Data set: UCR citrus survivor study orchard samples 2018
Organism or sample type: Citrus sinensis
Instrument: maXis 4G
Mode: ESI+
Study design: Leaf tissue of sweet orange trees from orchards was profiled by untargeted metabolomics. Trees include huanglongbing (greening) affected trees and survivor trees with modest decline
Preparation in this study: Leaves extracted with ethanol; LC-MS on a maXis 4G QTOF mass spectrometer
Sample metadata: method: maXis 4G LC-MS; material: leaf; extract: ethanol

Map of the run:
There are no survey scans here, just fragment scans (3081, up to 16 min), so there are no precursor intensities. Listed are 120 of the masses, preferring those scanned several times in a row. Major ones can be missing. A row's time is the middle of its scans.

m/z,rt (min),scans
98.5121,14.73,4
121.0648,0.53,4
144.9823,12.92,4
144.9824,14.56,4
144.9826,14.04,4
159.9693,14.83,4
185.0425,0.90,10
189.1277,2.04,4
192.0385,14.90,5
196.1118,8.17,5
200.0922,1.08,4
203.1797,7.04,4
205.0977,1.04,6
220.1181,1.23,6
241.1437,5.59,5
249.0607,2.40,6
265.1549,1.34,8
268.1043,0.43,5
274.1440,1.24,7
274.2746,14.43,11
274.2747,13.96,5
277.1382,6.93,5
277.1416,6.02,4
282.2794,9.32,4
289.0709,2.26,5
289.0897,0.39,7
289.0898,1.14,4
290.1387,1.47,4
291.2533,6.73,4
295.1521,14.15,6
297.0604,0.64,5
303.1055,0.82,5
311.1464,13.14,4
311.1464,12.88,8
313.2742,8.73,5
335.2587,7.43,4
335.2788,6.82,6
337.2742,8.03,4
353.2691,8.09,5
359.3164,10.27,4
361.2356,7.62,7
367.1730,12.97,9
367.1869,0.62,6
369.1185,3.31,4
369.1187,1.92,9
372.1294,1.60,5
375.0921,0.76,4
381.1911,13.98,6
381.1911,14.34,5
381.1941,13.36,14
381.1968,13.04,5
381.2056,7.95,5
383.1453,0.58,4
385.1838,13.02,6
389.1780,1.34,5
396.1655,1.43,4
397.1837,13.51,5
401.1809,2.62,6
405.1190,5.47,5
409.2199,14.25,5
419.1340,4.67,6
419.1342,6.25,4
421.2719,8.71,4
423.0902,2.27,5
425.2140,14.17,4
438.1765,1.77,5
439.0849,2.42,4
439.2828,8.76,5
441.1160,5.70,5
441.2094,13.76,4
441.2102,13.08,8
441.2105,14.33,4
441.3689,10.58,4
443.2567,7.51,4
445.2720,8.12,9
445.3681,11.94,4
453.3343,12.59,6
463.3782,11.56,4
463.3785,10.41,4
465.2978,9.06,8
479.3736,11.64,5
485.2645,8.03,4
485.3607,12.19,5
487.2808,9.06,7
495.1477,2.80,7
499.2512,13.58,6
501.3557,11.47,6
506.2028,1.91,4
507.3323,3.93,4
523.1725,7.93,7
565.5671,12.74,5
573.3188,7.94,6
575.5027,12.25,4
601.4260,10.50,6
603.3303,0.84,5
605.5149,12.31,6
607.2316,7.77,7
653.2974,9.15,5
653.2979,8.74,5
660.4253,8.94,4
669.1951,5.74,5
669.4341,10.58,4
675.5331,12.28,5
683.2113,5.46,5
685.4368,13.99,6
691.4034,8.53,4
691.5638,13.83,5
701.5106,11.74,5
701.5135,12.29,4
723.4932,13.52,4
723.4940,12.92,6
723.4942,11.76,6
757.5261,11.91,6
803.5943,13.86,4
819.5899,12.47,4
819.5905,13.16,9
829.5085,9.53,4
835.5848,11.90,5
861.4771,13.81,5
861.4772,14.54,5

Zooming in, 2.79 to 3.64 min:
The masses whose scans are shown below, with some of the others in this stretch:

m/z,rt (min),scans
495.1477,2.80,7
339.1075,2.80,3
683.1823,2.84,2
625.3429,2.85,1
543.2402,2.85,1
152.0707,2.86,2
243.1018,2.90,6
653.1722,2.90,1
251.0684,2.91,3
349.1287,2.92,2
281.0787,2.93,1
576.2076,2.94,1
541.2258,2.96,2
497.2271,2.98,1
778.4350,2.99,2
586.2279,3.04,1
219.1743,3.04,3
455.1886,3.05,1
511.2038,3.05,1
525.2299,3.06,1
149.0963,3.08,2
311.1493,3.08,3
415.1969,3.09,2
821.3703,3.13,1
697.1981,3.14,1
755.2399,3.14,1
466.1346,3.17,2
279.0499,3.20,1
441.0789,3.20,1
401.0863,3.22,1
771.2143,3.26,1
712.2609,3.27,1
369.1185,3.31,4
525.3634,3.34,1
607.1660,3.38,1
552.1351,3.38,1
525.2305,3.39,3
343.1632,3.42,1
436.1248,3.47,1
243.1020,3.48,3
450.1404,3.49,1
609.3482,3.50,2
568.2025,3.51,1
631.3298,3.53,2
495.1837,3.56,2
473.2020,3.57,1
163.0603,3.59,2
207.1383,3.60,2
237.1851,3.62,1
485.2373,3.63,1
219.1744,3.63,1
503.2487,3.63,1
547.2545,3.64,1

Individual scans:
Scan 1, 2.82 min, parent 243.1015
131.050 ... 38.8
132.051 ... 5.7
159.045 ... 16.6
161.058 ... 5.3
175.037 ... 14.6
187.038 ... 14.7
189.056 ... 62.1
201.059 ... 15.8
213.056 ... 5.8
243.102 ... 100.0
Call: Composition C15H15O3+; not identified further. A better scan would help confirm this.

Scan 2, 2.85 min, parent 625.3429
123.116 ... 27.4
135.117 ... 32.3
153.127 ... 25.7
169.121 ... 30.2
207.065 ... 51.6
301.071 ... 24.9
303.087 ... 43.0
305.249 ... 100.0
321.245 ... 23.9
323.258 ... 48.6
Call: Small ions: 135.117 C10H15+.

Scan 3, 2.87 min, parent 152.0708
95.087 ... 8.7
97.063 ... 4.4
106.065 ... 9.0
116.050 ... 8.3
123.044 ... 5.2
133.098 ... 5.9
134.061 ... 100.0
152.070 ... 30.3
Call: Tentatively N-Methylanthranilic Acid, CNc1ccccc1C(=O)O (C8H9NO2, [M+H]+).
Fragment ions: m/z 152.070 precursor; m/z 134.061 C8H8NO+; m/z 123.044 C7H7O2+; m/z 116.050 C8H6N+; m/z 106.065 C7H8N+
Candidates for C8H9NO2 [M+H]+, with the chance of each: 0.51 N-Methylanthranilic Acid, CNc1ccccc1C(=O)O; 0.05 1,3-dihydroindole-2,2-diol, OC1(O)Cc2ccccc2N1; 0.44 other

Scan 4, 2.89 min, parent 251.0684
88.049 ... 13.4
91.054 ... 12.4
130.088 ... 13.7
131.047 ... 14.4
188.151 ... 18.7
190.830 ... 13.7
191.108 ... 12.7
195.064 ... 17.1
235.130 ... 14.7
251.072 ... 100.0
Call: Small ions: 91.054 C7H7+. Possible markers: 91.054 (benzyl or tropylium).

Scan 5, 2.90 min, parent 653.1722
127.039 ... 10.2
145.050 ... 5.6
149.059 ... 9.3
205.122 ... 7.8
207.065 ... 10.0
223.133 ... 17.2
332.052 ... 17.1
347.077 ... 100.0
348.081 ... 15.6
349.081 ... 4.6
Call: Composition C29H33O17+; not identified further.
Fragment ions: m/z 347.077 C17H15O8+; m/z 332.052 C16H12O8+•; m/z 223.133 C13H19O3+; m/z 207.065 C11H11O4+; m/z 205.122 C13H17O2+; m/z 149.059 C9H9O2+; m/z 145.050 C6H9O4+; m/z 127.039 C6H7O3+

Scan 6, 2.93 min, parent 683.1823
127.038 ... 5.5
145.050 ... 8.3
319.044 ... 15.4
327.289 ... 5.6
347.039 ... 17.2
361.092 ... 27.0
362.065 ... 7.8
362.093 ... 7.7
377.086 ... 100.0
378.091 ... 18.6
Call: Likely formula C30H34O18 ([M+H]+, ion C30H35O18+).
Fragment ions: m/z 377.086 C18H17O9+; m/z 361.092 C18H17O8+; m/z 347.039 C16H11O9+; m/z 319.044 C15H11O8+; m/z 145.050 C6H9O4+

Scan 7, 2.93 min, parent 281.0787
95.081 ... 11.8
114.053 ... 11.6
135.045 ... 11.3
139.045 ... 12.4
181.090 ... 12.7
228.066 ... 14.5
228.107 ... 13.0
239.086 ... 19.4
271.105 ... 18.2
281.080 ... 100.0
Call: Best ion formula, uncertain: C15H14NaO4+. A better scan would help confirm this.

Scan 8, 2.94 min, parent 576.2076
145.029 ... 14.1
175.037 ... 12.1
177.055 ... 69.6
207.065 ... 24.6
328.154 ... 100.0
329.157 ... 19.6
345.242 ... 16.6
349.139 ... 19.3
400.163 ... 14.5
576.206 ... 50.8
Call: Likely formula C28H33NO12 ([M+H]+, ion C28H34NO12+).
Fragment ions: m/z 576.206 precursor; m/z 328.154 C19H22NO4+; m/z 207.065 C11H11O4+; m/z 177.055 C10H9O3+; m/z 145.029 C9H5O2+

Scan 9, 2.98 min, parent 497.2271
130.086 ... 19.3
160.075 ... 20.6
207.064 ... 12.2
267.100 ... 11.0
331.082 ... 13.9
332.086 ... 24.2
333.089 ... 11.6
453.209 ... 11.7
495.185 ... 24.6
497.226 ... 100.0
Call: Small ions: 130.086 C6H12NO2+.

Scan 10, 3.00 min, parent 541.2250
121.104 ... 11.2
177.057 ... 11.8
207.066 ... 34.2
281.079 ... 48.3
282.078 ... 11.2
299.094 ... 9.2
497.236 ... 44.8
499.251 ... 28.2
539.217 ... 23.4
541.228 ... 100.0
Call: Unknown.

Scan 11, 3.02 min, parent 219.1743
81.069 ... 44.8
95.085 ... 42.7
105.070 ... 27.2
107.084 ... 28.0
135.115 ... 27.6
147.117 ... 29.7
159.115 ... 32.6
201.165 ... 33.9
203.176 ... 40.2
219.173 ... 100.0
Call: Composition C15H23O+; not identified further.

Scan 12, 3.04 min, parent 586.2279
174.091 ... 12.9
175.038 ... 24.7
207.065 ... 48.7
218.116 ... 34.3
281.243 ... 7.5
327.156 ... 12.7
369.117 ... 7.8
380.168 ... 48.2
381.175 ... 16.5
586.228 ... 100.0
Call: Unassigned.

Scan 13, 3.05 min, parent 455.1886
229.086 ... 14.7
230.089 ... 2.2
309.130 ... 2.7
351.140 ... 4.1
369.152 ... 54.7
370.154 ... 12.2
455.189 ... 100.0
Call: Likely formula C20H32O10 ([M+Na]+, ion C20H32NaO10+).
Fragment ions: m/z 369.152 C16H26NaO8+; m/z 351.140 C16H24NaO7+; m/z 309.130 C14H22NaO6+; m/z 229.086 C14H13O3+

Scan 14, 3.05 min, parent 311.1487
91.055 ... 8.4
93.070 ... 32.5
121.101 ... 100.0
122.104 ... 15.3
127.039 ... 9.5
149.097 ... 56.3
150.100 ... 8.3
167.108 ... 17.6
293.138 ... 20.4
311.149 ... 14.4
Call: Composition C16H23O6+; not identified further.
Fragment ions: m/z 311.149 precursor; m/z 293.138 C16H21O5+; m/z 127.039 C6H7O3+; m/z 121.101 C9H13+; m/z 93.070 C7H9+

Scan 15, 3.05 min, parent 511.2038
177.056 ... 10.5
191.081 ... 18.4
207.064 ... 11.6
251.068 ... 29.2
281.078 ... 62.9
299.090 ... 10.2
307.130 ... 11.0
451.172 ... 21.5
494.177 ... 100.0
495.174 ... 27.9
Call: Losses from the precursor: NH3 to 494.177.

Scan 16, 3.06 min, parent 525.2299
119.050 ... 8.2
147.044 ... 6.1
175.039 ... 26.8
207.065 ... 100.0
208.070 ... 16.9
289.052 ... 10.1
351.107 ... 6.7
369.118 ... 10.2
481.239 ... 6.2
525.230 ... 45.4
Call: Likely formula C24H38O11 ([M+Na]+, ion C24H38NaO11+).
Fragment ions: m/z 525.230 precursor; m/z 481.239 C23H38NaO9+; m/z 369.118 C17H21O9+; m/z 289.052 C9H14NaO9+; m/z 207.065 C11H11O4+; m/z 175.039 C10H7O3+; m/z 147.044 C9H7O2+

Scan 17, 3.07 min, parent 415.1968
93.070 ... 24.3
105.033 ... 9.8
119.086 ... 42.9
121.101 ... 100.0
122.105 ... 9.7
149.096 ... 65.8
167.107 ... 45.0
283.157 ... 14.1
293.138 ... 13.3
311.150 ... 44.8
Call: Composition C20H31O9+; not identified further.
Fragment ions: m/z 311.150 C16H23O6+; m/z 293.138 C16H21O5+; m/z 167.107 C10H15O2+; m/z 149.096 C10H13O+; m/z 121.101 C9H13+; m/z 119.086 C9H11+; m/z 105.033 C7H5O+; m/z 93.070 C7H9+

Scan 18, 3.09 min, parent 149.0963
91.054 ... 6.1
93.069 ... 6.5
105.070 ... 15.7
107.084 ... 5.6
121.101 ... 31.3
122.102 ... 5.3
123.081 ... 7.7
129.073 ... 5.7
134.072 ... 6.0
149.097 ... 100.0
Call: Likely formula C10H14O2 ([M+H-H2O]+, ion C10H13O+). A better scan would help confirm this.
Fragment ions: m/z 149.097 precursor; m/z 134.072 C9H10O+•; m/z 123.081 C8H11O+; m/z 121.101 C9H13+; m/z 105.070 C8H9+; m/z 93.069 C7H9+; m/z 91.054 C7H7+
Candidates for C10H14O2 [M+H-H2O]+, with the chance of each: 0.20 4-hydroxy-3-methyl-6-propan-2-ylidenecyclohex-2-en-1-one, CC1=CC(=O)C(=C(C)C)CC1O; 0.05 C=C(C)C1CC(=O)C2(C)OC2C1; 0.03 4-hydroxy-2,5,5-trimethylcyclohepta-2,6-dien-1-one, CC1=CC(O)C(C)(C)C=CC1=O; 0.72 other

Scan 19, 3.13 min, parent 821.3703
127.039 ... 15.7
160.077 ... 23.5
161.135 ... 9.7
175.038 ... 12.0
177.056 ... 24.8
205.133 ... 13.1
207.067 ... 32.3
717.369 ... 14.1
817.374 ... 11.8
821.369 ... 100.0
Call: Small ions: 127.039 C6H7O3+.

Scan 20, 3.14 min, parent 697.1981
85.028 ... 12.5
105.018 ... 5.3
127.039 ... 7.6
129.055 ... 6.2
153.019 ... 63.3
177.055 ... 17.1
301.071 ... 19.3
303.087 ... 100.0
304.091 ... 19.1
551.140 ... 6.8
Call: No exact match. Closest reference: a known compound, COc1cc(C2CC(=O)c3c(O)cc(OC4OC(COC(=O)CC(C)(O)CC(=O)O)C(O)C(O)C4OC4OC(C)C(O)C(O)C4O)cc3O2)ccc1O ([M+H]+ 755.2393), shifted by -58.0419 (-C3H6O). So [M+H]+ of C31H36O18. The scaffold is a hypothesis.
Fragment ions: m/z 551.140 C25H27O14+; m/z 303.087 C16H15O6+; m/z 177.055 C10H9O3+; m/z 153.019 C7H5O4+; m/z 129.055 C6H9O3+; m/z 127.039 C6H7O3+; m/z 105.018 C3H5O4+; m/z 85.028 C4H5O2+

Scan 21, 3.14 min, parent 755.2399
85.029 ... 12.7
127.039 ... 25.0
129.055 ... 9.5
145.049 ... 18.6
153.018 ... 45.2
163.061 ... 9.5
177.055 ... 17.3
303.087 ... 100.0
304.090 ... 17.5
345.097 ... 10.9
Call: Level 2: C34H42O19 | [M+H]+ | COc1cc(C2CC(=O)c3c(O)cc(OC4OC(COC(=O)CC(C)(O)CC(=O)O)C(O)C(O)C4OC4OC(C)C(O)C(O)C4O)cc3O2)ccc1O A positional isomer or stereoisomer could give the same spectrum.
Fragment ions: m/z 345.097 C18H17O7+; m/z 303.087 C16H15O6+; m/z 177.055 C10H9O3+; m/z 163.061 C6H11O5+; m/z 153.018 C7H5O4+; m/z 145.049 C6H9O4+; m/z 129.055 C6H9O3+; m/z 127.039 C6H7O3+; m/z 85.029 C4H5O2+

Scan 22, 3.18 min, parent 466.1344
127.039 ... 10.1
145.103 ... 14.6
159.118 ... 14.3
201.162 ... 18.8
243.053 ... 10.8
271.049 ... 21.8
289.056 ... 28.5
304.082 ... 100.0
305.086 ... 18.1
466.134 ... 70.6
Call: Likely formula C21H23NO11 ([M+H]+, ion C21H24NO11+).
Fragment ions: m/z 466.134 precursor; m/z 304.082 C15H14NO6+; m/z 289.056 C11H13O9+; m/z 243.053 C13H9NO4+•; m/z 127.039 C6H7O3+

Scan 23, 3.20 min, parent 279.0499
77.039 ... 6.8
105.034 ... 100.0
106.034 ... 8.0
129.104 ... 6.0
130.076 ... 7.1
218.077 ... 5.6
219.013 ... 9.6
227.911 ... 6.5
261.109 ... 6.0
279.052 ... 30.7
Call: Likely formula C13H10O7 ([M+H]+, ion C13H11O7+). A better scan would help confirm this.
Fragment ions: m/z 279.052 precursor; m/z 105.034 C7H5O+; m/z 77.039 C6H5+

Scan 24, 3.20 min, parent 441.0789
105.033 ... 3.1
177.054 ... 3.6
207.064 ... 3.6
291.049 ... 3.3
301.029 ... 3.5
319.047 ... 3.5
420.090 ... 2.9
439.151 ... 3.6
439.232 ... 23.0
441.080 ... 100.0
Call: Best ion formula, uncertain: C20H18NaO10+. A better scan would help confirm this.

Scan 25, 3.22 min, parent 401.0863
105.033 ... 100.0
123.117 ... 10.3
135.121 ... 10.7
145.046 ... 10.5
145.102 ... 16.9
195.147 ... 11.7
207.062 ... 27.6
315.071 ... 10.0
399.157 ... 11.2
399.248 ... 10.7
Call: Best ion formula, uncertain: C20H17O9+. This ion alone may not settle the call.

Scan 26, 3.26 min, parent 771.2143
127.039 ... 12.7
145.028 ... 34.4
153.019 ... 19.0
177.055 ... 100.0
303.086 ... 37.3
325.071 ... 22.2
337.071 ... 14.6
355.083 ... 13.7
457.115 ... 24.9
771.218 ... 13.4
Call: Composition C37H39O18+; not identified further.
Fragment ions: m/z 771.218 precursor; m/z 337.071 C19H13O6+; m/z 325.071 C18H13O6+; m/z 303.086 C16H15O6+; m/z 177.055 C10H9O3+; m/z 153.019 C7H5O4+; m/z 145.028 C9H5O2+; m/z 127.039 C6H7O3+

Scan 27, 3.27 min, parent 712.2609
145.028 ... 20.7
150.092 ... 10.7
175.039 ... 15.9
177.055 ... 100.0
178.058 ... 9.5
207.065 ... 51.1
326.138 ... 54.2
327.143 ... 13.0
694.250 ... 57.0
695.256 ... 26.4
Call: Likely formula C36H41NO14 ([M+H]+, ion C36H42NO14+).
Fragment ions: m/z 694.250 C36H40NO13+; m/z 326.138 C19H20NO4+; m/z 207.065 C11H11O4+; m/z 177.055 C10H9O3+; m/z 175.039 C10H7O3+; m/z 150.092 C9H12NO+; m/z 145.028 C9H5O2+

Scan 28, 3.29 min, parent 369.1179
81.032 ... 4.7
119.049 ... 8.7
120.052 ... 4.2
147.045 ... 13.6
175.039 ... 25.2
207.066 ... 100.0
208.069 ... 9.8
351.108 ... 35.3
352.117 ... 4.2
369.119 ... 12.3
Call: Composition C17H21O9+; not identified further.
Fragment ions: m/z 369.119 precursor; m/z 351.108 C17H19O8+; m/z 207.066 C11H11O4+; m/z 175.039 C10H7O3+; m/z 119.049 C8H7O+

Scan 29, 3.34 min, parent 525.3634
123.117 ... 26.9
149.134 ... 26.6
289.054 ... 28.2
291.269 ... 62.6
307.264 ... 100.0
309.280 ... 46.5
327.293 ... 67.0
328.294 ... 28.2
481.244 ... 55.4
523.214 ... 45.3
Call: Small ions: 123.117 C9H15+.

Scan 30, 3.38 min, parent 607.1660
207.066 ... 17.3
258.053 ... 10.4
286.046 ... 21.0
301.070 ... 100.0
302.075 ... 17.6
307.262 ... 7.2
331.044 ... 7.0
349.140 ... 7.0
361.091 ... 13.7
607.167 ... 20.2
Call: Likely formula C28H30O15 ([M+H]+, ion C28H31O15+). Likely class: Flavonoids.
Fragment ions: m/z 607.167 precursor; m/z 361.091 C18H17O8+; m/z 331.044 C16H11O8+; m/z 301.070 C16H13O6+; m/z 286.046 C15H10O6+•; m/z 207.066 C11H11O4+

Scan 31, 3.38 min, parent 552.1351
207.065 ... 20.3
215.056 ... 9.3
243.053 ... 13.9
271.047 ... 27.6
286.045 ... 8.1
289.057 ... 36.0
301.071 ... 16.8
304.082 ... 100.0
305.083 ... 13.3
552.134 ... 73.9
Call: Best ion formula, uncertain: C24H26NO14+.
Fragment ions: m/z 552.134 precursor; m/z 304.082 C15H14NO6+; m/z 301.071 C16H13O6+; m/z 289.057 C14H11NO6+•; m/z 271.047 C14H9NO5+•; m/z 243.053 C13H9NO4+•; m/z 207.065 C11H11O4+

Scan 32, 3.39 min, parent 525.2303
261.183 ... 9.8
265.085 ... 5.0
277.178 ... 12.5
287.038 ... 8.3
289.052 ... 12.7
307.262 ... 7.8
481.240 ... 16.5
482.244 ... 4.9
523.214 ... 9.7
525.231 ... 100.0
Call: Best ion formula, uncertain: C24H38NaO11+. A better scan would help confirm this.
Fragment ions: m/z 525.231 precursor; m/z 481.240 C23H38NaO9+; m/z 289.052 C9H14NaO9+; m/z 277.178 C15H26NaO3+; m/z 265.085 C17H13O3+; m/z 261.183 C15H26NaO2+

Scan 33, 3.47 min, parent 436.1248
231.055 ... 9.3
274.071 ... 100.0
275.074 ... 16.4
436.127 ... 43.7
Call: Likely formula C20H21NO10 ([M+H]+, ion C20H22NO10+).
Fragment ions: m/z 436.127 precursor; m/z 274.071 C14H12NO5+

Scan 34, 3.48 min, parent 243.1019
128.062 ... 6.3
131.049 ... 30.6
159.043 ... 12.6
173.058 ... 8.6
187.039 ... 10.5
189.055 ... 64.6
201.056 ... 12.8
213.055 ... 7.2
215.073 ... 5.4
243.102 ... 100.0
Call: Composition C15H15O3+; not identified further. Likely class: Coumarins and derivatives.
Fragment ions: m/z 243.102 precursor; m/z 213.055 C13H9O3+; m/z 189.055 C11H9O3+; m/z 187.039 C11H7O3+; m/z 159.043 C10H7O2+; m/z 131.049 C9H7O+

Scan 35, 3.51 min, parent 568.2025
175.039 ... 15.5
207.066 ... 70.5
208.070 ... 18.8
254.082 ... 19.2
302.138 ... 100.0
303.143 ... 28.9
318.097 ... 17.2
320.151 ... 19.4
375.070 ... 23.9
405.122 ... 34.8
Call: Best ion formula, uncertain: C26H34NO13+.
Fragment ions: m/z 375.070 C18H15O9+; m/z 318.097 C16H16NO6+; m/z 302.138 C17H20NO4+; m/z 254.082 C15H12NO3+; m/z 207.066 C11H11O4+; m/z 175.039 C10H7O3+

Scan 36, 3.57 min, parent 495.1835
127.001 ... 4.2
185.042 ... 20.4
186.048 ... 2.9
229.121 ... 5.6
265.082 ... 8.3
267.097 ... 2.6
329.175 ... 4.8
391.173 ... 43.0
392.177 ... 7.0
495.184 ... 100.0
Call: Composition C22H32NaO11+; not identified further.
Fragment ions: m/z 495.184 precursor; m/z 391.173 C19H28NaO7+; m/z 329.175 C20H25O4+; m/z 185.042 C6H10NaO5+; m/z 127.001 C3H4NaO4+

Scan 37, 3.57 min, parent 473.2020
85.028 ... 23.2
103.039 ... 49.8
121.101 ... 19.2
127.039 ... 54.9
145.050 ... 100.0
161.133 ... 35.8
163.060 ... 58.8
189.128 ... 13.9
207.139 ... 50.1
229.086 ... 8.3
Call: Composition C22H33O11+; not identified further. This ion alone may not settle the call.
Fragment ions: m/z 229.086 C14H13O3+; m/z 207.139 C13H19O2+; m/z 189.128 C13H17O+; m/z 163.060 C6H11O5+; m/z 161.133 C12H17+; m/z 145.050 C6H9O4+; m/z 127.039 C6H7O3+; m/z 121.101 C9H13+; m/z 103.039 C4H7O3+; m/z 85.028 C4H5O2+

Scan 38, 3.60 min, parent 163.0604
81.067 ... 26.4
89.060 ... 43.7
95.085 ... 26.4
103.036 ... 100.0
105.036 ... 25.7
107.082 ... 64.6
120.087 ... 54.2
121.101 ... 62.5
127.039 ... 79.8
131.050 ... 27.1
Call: Composition C6H11O5+; not identified further.

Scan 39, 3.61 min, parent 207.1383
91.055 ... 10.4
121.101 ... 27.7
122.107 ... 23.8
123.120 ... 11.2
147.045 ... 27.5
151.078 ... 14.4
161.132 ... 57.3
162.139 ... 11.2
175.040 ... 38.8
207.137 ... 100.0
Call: Best ion formula, uncertain: C13H19O2+. The call may need more than this one scan.

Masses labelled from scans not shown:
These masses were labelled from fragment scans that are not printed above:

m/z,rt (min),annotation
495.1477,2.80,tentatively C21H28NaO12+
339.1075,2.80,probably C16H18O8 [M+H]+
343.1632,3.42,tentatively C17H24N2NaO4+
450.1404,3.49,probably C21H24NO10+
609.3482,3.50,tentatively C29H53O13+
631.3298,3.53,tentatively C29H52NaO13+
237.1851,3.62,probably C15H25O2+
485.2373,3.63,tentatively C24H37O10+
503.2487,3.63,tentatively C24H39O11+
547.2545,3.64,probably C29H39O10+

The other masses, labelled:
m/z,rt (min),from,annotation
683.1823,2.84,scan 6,probably C30H34O18 [M+H]+
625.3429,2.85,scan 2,no label
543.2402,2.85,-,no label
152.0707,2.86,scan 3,"tentatively N-Methylanthranilic Acid, C8H9NO2 [M+H]+"
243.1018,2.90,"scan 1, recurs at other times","probably C15H15O3+ (perhaps background, or a peak's tail)"
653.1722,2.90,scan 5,C29H33O17+
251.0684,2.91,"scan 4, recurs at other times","no label (perhaps background, or a peak's tail)"
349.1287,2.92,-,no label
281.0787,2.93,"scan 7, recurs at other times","tentatively C15H14NaO4+ (perhaps background, or a peak's tail)"
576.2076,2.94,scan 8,probably C28H33NO12 [M+H]+
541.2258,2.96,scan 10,no label
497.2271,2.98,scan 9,no label
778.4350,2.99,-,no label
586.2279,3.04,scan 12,no label
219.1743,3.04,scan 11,probably C15H23O+
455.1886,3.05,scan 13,probably C20H32O10 [M+Na]+
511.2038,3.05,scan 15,no label
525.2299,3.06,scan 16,probably C24H38O11 [M+Na]+
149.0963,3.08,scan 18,probably C10H14O2 [M+H-H2O]+
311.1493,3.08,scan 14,C16H23O6+
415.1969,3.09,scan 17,C20H31O9+
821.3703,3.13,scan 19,no label
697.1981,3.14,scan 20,probably C31H36O18 [M+H]+
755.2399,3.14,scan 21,"putatively COc1cc(C2CC(=O)c3c(O)cc(OC4OC(COC(=O)CC(C)(O)CC(=O)O)C(O)C(O)C4OC4OC(C)C(O)C(O)C4O)cc3O2)ccc1O or an isomer, C34H42O19 [M+H]+"
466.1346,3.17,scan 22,probably C21H23NO11 [M+H]+
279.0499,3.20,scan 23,probably C13H10O7 [M+H]+
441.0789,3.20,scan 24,tentatively C20H18NaO10+
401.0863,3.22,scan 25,tentatively C20H17O9+
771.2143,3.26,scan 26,C37H39O18+
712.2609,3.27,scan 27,probably C36H41NO14 [M+H]+
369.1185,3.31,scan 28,C17H21O9+
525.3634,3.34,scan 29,no label
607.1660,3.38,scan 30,probably C28H30O15 [M+H]+
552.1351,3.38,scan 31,tentatively C24H26NO14+
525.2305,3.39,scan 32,tentatively C24H38NaO11+
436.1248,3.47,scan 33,probably C20H21NO10 [M+H]+
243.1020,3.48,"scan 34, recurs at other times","C15H15O3+ (perhaps background, or a peak's tail)"
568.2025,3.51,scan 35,tentatively C26H34NO13+
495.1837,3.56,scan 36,C22H32NaO11+
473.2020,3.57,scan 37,probably C22H33O11+
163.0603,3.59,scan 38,probably C6H11O5+
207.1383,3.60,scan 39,tentatively C13H19O2+
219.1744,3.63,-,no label